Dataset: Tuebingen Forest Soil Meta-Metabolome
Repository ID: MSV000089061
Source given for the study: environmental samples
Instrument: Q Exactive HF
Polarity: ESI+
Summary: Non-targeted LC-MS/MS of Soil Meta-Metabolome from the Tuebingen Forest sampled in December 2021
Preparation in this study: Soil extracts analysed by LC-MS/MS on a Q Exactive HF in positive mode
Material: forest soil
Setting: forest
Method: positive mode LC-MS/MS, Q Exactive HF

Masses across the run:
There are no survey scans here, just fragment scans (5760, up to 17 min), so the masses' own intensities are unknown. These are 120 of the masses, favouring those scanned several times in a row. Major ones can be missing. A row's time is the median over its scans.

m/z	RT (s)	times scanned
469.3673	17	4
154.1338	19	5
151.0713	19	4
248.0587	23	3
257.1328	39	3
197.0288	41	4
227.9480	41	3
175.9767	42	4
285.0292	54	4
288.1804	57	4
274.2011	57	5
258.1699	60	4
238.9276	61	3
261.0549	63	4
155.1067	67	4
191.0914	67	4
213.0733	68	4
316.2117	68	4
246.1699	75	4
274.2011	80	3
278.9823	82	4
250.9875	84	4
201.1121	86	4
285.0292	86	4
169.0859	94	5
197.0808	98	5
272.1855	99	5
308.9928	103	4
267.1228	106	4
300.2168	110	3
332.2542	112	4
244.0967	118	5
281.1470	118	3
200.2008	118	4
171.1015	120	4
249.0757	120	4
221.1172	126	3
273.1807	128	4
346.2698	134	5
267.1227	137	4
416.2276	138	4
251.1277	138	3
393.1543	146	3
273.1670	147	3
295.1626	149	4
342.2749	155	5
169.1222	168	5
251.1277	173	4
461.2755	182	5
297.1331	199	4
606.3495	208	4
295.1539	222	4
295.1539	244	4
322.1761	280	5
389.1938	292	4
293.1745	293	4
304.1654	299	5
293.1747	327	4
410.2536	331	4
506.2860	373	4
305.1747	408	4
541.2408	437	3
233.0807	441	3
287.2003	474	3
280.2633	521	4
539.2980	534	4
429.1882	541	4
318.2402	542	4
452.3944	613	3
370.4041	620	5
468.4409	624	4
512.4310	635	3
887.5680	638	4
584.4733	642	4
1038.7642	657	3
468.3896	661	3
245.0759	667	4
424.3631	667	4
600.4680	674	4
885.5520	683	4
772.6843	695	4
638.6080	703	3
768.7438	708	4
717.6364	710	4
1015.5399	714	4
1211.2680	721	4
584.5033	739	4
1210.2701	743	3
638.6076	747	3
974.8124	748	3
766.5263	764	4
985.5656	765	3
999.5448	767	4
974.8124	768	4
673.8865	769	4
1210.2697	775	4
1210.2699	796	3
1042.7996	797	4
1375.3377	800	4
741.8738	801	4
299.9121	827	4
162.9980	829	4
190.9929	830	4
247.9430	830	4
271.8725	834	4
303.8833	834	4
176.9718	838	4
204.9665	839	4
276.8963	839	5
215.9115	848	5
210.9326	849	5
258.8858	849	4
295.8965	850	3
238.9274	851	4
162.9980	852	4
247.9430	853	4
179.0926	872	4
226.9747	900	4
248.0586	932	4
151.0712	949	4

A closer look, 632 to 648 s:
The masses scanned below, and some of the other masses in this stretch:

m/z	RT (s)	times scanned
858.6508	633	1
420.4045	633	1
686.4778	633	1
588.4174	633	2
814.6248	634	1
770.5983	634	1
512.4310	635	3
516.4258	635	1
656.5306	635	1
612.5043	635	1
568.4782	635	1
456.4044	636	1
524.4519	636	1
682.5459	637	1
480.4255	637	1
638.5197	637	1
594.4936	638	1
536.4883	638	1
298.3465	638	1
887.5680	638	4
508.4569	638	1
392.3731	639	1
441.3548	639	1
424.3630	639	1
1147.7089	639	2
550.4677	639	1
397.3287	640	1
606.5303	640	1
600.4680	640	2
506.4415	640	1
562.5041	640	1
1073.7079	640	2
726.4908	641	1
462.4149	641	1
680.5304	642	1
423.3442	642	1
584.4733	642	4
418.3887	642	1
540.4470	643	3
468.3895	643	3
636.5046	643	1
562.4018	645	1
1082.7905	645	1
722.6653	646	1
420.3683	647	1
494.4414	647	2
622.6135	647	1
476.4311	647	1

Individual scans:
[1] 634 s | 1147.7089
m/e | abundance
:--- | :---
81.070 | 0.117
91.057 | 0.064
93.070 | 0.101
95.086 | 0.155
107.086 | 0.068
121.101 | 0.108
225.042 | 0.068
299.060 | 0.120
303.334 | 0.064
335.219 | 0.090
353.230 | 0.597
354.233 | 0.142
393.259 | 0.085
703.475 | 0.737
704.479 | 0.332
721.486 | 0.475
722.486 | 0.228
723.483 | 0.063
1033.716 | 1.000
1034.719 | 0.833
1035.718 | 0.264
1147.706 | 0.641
Fragments with one fitting formula: 107.086 C8H11+, 95.086 C7H11+, 93.070 C7H9+, 81.070 C6H9+.

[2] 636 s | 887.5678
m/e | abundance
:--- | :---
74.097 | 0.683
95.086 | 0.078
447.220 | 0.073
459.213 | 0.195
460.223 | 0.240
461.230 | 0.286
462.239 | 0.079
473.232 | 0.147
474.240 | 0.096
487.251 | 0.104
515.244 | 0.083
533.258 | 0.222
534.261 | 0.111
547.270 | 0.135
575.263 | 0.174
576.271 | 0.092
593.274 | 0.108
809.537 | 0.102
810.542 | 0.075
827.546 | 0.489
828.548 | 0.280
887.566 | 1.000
Ion formula probably C55H75N4O6+. Estimated probability 0.65.
Peak formulas, by exact mass:
- 74.097: C4H12N+
- 95.086: C7H11+
- 447.220: C29H27N4O+
- 460.223: C27H30N3O4+
- 462.239: C27H32N3O4+
- 473.232: C30H33O5+
- 474.240: C28H32N3O4+
- 533.258: C35H35NO4+•
- 547.270: C31H37N3O6+•
- 809.537: C53H69N4O3+ (loss of C2H6O3)
- 810.542: C50H72N3O6+ (loss of C5H3N)
- 887.566: C55H75N4O6+ precursor

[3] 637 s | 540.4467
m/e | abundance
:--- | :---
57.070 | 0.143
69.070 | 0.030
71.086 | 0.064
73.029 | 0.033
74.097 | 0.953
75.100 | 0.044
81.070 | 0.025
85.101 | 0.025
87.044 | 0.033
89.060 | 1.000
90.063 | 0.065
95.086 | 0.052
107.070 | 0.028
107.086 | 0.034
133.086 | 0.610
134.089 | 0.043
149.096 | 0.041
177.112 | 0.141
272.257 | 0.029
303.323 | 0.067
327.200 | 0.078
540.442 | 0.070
Composition C28H62NO8+; not identified further. Estimated probability 0.94.
Peak formulas, by exact mass:
- 57.070: C4H9+
- 71.086: C5H11+
- 95.086: C7H11+
- 540.442: C28H62NO8+ precursor

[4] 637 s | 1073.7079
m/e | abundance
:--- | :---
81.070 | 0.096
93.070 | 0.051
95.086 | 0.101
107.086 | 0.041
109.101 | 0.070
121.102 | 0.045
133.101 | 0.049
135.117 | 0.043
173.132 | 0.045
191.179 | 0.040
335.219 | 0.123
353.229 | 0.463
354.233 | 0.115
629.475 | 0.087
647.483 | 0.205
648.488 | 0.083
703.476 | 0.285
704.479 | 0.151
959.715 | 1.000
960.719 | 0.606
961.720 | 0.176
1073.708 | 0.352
Fragments with one fitting formula: 109.101 C8H13+, 95.086 C7H11+, 93.070 C7H9+, 81.070 C6H9+.

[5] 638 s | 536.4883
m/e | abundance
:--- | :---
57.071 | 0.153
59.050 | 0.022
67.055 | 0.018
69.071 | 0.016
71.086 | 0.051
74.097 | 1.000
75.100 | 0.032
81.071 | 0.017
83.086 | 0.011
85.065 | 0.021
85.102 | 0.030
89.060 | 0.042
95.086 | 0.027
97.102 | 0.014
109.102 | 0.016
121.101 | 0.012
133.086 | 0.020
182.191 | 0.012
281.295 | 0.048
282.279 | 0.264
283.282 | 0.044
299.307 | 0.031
Fragments with one fitting formula: 74.097 C4H12N+, 71.086 C5H11+, 57.071 C4H9+.

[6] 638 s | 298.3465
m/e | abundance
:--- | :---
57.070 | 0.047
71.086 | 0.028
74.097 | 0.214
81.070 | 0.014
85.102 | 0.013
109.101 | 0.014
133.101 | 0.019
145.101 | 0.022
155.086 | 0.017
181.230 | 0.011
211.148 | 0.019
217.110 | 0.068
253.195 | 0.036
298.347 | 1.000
Composition C20H44N+; not identified further. Estimated probability 1.00.
Peak formulas, by exact mass:
- 57.070: C4H9+
- 71.086: C5H11+
- 74.097: C4H12N+
- 85.102: C6H13+
- 298.347: C20H44N+ precursor

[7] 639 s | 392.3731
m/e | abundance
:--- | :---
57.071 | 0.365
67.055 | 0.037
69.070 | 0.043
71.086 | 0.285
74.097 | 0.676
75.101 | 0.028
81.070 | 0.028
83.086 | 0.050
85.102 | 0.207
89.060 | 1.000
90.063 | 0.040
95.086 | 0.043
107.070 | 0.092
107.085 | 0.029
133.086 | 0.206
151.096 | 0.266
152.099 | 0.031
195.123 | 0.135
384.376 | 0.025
Ion formula probably C22H50NO4+. Estimated probability 0.89.
Peak formulas, by exact mass:
- 57.071: C4H9+
- 69.070: C5H9+
- 71.086: C5H11+
- 83.086: C6H11+
- 85.102: C6H13+
- 95.086: C7H11+
- 107.070: C4H11O3+
- 151.096: C6H15O4+

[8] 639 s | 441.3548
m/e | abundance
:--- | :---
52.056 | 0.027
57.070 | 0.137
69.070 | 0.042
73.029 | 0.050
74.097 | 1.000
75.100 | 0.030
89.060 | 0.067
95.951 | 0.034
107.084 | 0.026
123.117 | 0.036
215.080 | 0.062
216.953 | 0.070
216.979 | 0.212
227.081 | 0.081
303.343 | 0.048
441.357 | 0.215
Composition C24H50NaO5+; not identified further. Another ion of the same compound would help confirm this. Much of the strong signal is not assigned to this ion.

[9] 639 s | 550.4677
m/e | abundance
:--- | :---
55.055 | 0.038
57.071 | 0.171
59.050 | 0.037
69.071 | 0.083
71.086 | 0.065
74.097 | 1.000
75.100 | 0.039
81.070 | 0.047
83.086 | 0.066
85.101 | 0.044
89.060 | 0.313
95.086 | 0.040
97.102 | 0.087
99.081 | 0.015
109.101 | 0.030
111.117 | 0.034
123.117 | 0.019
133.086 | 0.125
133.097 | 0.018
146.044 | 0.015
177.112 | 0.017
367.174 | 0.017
Ion formula probably C30H64NO7+. Estimated probability 0.84.
Peak formulas, by exact mass:
- 57.071: C4H9+
- 69.071: C5H9+
- 71.086: C5H11+
- 81.070: C6H9+
- 83.086: C6H11+
- 85.101: C6H13+
- 95.086: C7H11+
- 97.102: C7H13+

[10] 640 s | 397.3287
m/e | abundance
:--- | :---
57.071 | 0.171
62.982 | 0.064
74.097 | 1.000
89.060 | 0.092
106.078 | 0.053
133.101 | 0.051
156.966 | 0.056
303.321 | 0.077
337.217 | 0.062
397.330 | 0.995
Ion formula probably C22H46NaO4+. Another ion of the same compound would help confirm this.

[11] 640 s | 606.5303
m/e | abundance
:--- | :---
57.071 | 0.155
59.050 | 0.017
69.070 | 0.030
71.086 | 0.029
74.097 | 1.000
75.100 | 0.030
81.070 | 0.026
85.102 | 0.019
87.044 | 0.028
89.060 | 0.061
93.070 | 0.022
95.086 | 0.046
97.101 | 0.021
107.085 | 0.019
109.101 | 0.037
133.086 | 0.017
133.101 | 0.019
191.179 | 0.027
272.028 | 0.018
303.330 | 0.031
Tentative formulas, best first: C34H72NO7+, score 0.53. Assuming C34H72NO7+: assigned product ions: 95.086 C7H11+, 57.071 C4H9+.

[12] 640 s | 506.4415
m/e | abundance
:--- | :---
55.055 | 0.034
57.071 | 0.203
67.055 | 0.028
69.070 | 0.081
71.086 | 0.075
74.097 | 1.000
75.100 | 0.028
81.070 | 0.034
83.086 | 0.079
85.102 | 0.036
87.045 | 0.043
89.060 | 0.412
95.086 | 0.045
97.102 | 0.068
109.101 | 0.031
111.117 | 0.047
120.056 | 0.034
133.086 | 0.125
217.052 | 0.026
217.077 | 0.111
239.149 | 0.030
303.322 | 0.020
Ion formula probably C28H60NO6+. Estimated probability 0.84.
Peak formulas, by exact mass:
- 57.071: C4H9+
- 69.070: C5H9+
- 71.086: C5H11+
- 83.086: C6H11+
- 87.045: C4H7O2+
- 95.086: C7H11+
- 97.102: C7H13+
- 111.117: C8H15+

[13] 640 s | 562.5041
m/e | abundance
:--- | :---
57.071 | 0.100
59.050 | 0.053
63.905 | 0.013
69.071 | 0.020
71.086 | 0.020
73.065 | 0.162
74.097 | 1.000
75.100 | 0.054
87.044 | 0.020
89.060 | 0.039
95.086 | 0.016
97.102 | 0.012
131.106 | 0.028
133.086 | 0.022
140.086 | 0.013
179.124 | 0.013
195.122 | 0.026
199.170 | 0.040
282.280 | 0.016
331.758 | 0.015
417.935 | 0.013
Tentative formulas, best first: C32H68NO6+, score 0.76. Assuming C32H68NO6+: fragment formulas: 73.065 C4H9O+, 59.050 C3H7O+, 57.071 C4H9+.

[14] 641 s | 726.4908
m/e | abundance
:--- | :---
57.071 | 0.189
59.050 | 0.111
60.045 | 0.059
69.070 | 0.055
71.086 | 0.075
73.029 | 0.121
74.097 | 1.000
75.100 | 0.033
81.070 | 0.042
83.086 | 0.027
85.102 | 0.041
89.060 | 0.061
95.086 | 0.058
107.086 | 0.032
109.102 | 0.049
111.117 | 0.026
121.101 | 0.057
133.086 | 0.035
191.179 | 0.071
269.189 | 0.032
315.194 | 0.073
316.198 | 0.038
Fragments with one fitting formula: 95.086 C7H11+, 89.060 C4H9O2+, 74.097 C4H12N+, 73.029 C3H5O2+, 71.086 C5H11+, 69.070 C5H9+, 60.045 C2H6NO+. Tentative formulas, best first: C36H73NO11P+, score 0.45.

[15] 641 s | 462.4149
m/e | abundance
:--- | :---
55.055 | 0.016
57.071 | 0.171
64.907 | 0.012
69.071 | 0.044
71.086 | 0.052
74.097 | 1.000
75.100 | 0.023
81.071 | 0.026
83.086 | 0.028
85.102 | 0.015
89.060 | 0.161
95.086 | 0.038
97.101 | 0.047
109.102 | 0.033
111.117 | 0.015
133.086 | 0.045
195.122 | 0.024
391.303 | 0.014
Ion formula probably C26H56NO5+. Estimated probability 0.78.
Peak formulas, by exact mass:
- 57.071: C4H9+
- 69.071: C5H9+
- 71.086: C5H11+
- 97.101: C7H13+

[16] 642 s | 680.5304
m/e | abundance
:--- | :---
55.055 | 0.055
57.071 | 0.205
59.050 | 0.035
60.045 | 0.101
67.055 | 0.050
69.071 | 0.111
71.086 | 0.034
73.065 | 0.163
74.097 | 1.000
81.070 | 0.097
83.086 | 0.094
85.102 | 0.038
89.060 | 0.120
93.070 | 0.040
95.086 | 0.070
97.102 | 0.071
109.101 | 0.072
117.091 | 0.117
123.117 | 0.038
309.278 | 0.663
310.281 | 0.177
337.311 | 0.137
Ion formula probably C36H74NO10+. Another ion of the same compound would help confirm this. Estimated probability 0.82.
Peak formulas, by exact mass:
- 55.055: C4H7+
- 57.071: C4H9+
- 60.045: C2H6NO+
- 67.055: C5H7+
- 69.071: C5H9+
- 73.065: C4H9O+
- 74.097: C4H12N+
- 81.070: C6H9+
- 83.086: C6H11+
- 95.086: C7H11+
- 97.102: C7H13+
- 109.101: C8H13+
- 117.091: C6H13O2+
- 337.311: C22H41O2+

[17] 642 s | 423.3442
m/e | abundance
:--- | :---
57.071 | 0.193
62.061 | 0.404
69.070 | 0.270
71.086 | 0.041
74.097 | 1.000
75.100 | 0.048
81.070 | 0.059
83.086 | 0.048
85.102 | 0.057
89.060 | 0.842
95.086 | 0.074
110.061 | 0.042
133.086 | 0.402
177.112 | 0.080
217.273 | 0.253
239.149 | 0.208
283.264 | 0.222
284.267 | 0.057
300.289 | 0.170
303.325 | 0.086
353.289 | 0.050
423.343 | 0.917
Likely formula C24H48O4 ([M+Na]+, ion C24H48NaO4+).

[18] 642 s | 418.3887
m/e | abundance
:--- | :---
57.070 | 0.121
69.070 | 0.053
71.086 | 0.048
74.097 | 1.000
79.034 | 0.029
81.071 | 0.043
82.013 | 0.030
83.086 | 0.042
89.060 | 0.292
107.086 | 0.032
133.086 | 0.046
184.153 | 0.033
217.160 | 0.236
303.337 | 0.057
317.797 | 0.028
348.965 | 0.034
Appears at about the same time as scan 17, and the two masses fit one molecule, C24H48O4, as [M+Na]+ there and [M+NH4]+ here. The ion is then C24H52NO4+.
Peak formulas, by exact mass:
- 57.070: C4H9+
- 69.070: C5H9+
- 71.086: C5H11+
- 81.071: C6H9+
- 83.086: C6H11+

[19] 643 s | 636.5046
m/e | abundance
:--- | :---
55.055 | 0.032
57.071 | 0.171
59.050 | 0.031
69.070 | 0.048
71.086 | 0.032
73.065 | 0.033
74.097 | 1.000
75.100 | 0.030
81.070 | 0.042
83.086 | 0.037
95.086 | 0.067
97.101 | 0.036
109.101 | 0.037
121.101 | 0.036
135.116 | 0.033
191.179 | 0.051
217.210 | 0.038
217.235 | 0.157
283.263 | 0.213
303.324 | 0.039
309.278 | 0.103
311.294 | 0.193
Fragments with one fitting formula: 95.086 C7H11+, 74.097 C4H12N+, 57.071 C4H9+.

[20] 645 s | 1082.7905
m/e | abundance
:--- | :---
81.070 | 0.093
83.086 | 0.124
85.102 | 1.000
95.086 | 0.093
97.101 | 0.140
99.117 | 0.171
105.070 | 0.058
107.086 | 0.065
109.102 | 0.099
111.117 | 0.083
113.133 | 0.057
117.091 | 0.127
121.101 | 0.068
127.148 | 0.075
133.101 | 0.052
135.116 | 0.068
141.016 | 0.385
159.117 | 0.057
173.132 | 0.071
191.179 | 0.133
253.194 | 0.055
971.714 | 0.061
Fragments with one fitting formula: 127.148 C9H19+, 117.091 C6H13O2+, 113.133 C8H17+, 111.117 C8H15+, 109.102 C8H13+, 107.086 C8H11+, 105.070 C8H9+, 99.117 C7H15+, 97.101 C7H13+, 95.086 C7H11+, 85.102 C6H13+, 83.086 C6H11+, 81.070 C6H9+.

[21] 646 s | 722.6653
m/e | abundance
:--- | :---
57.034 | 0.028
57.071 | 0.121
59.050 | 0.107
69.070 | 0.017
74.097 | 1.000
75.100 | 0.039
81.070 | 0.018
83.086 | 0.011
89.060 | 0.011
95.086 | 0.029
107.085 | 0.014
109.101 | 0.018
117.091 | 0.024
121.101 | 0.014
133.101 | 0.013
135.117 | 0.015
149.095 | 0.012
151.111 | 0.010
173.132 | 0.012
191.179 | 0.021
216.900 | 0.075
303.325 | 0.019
Ion formula probably C45H88NO5+. Estimated probability 0.74.
Peak formulas, by exact mass:
- 57.071: C4H9+
- 59.050: C3H7O+

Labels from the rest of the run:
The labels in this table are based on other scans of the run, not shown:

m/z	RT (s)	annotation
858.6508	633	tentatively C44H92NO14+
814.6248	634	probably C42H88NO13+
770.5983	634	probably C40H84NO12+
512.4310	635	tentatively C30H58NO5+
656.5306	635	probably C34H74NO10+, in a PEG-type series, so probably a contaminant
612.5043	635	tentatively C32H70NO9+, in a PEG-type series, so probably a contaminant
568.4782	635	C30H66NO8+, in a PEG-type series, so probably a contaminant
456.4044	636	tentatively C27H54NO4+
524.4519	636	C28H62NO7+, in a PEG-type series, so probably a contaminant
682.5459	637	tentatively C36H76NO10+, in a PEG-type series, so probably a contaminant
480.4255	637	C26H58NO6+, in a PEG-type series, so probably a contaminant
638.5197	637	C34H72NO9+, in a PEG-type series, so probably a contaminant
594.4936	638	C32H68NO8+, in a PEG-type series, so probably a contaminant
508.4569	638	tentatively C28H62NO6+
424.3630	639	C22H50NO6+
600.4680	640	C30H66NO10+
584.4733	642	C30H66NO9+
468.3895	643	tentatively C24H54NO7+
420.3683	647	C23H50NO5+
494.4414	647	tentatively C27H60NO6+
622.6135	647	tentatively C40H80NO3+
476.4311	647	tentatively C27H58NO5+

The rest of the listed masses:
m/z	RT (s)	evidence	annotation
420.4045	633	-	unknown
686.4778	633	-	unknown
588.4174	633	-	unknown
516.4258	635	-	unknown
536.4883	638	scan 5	unknown
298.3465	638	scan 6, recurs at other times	C20H44N+ (perhaps background, or a peak's tail)
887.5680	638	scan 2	tentatively C55H75N4O6+
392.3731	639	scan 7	tentatively C22H50NO4+
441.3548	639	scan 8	probably C24H50NaO5+ (the spectrum may be mixed)
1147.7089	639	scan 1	unknown
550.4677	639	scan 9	tentatively C30H64NO7+, in a PEG-type series, so probably a contaminant
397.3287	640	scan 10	tentatively C22H46NaO4+
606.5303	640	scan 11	unknown
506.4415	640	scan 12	tentatively C28H60NO6+, in a PEG-type series, so probably a contaminant
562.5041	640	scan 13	unknown
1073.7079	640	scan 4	unknown
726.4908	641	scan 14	unknown
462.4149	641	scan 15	tentatively C26H56NO5+, in a PEG-type series, so probably a contaminant
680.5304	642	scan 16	tentatively C36H74NO10+
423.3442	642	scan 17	probably C24H48O4 [M+Na]+
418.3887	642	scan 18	tentatively C24H52NO4+
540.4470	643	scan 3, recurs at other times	C28H62NO8+ (perhaps background, or a peak's tail)
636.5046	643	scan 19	unknown
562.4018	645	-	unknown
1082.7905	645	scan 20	unknown
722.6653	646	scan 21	tentatively C45H88NO5+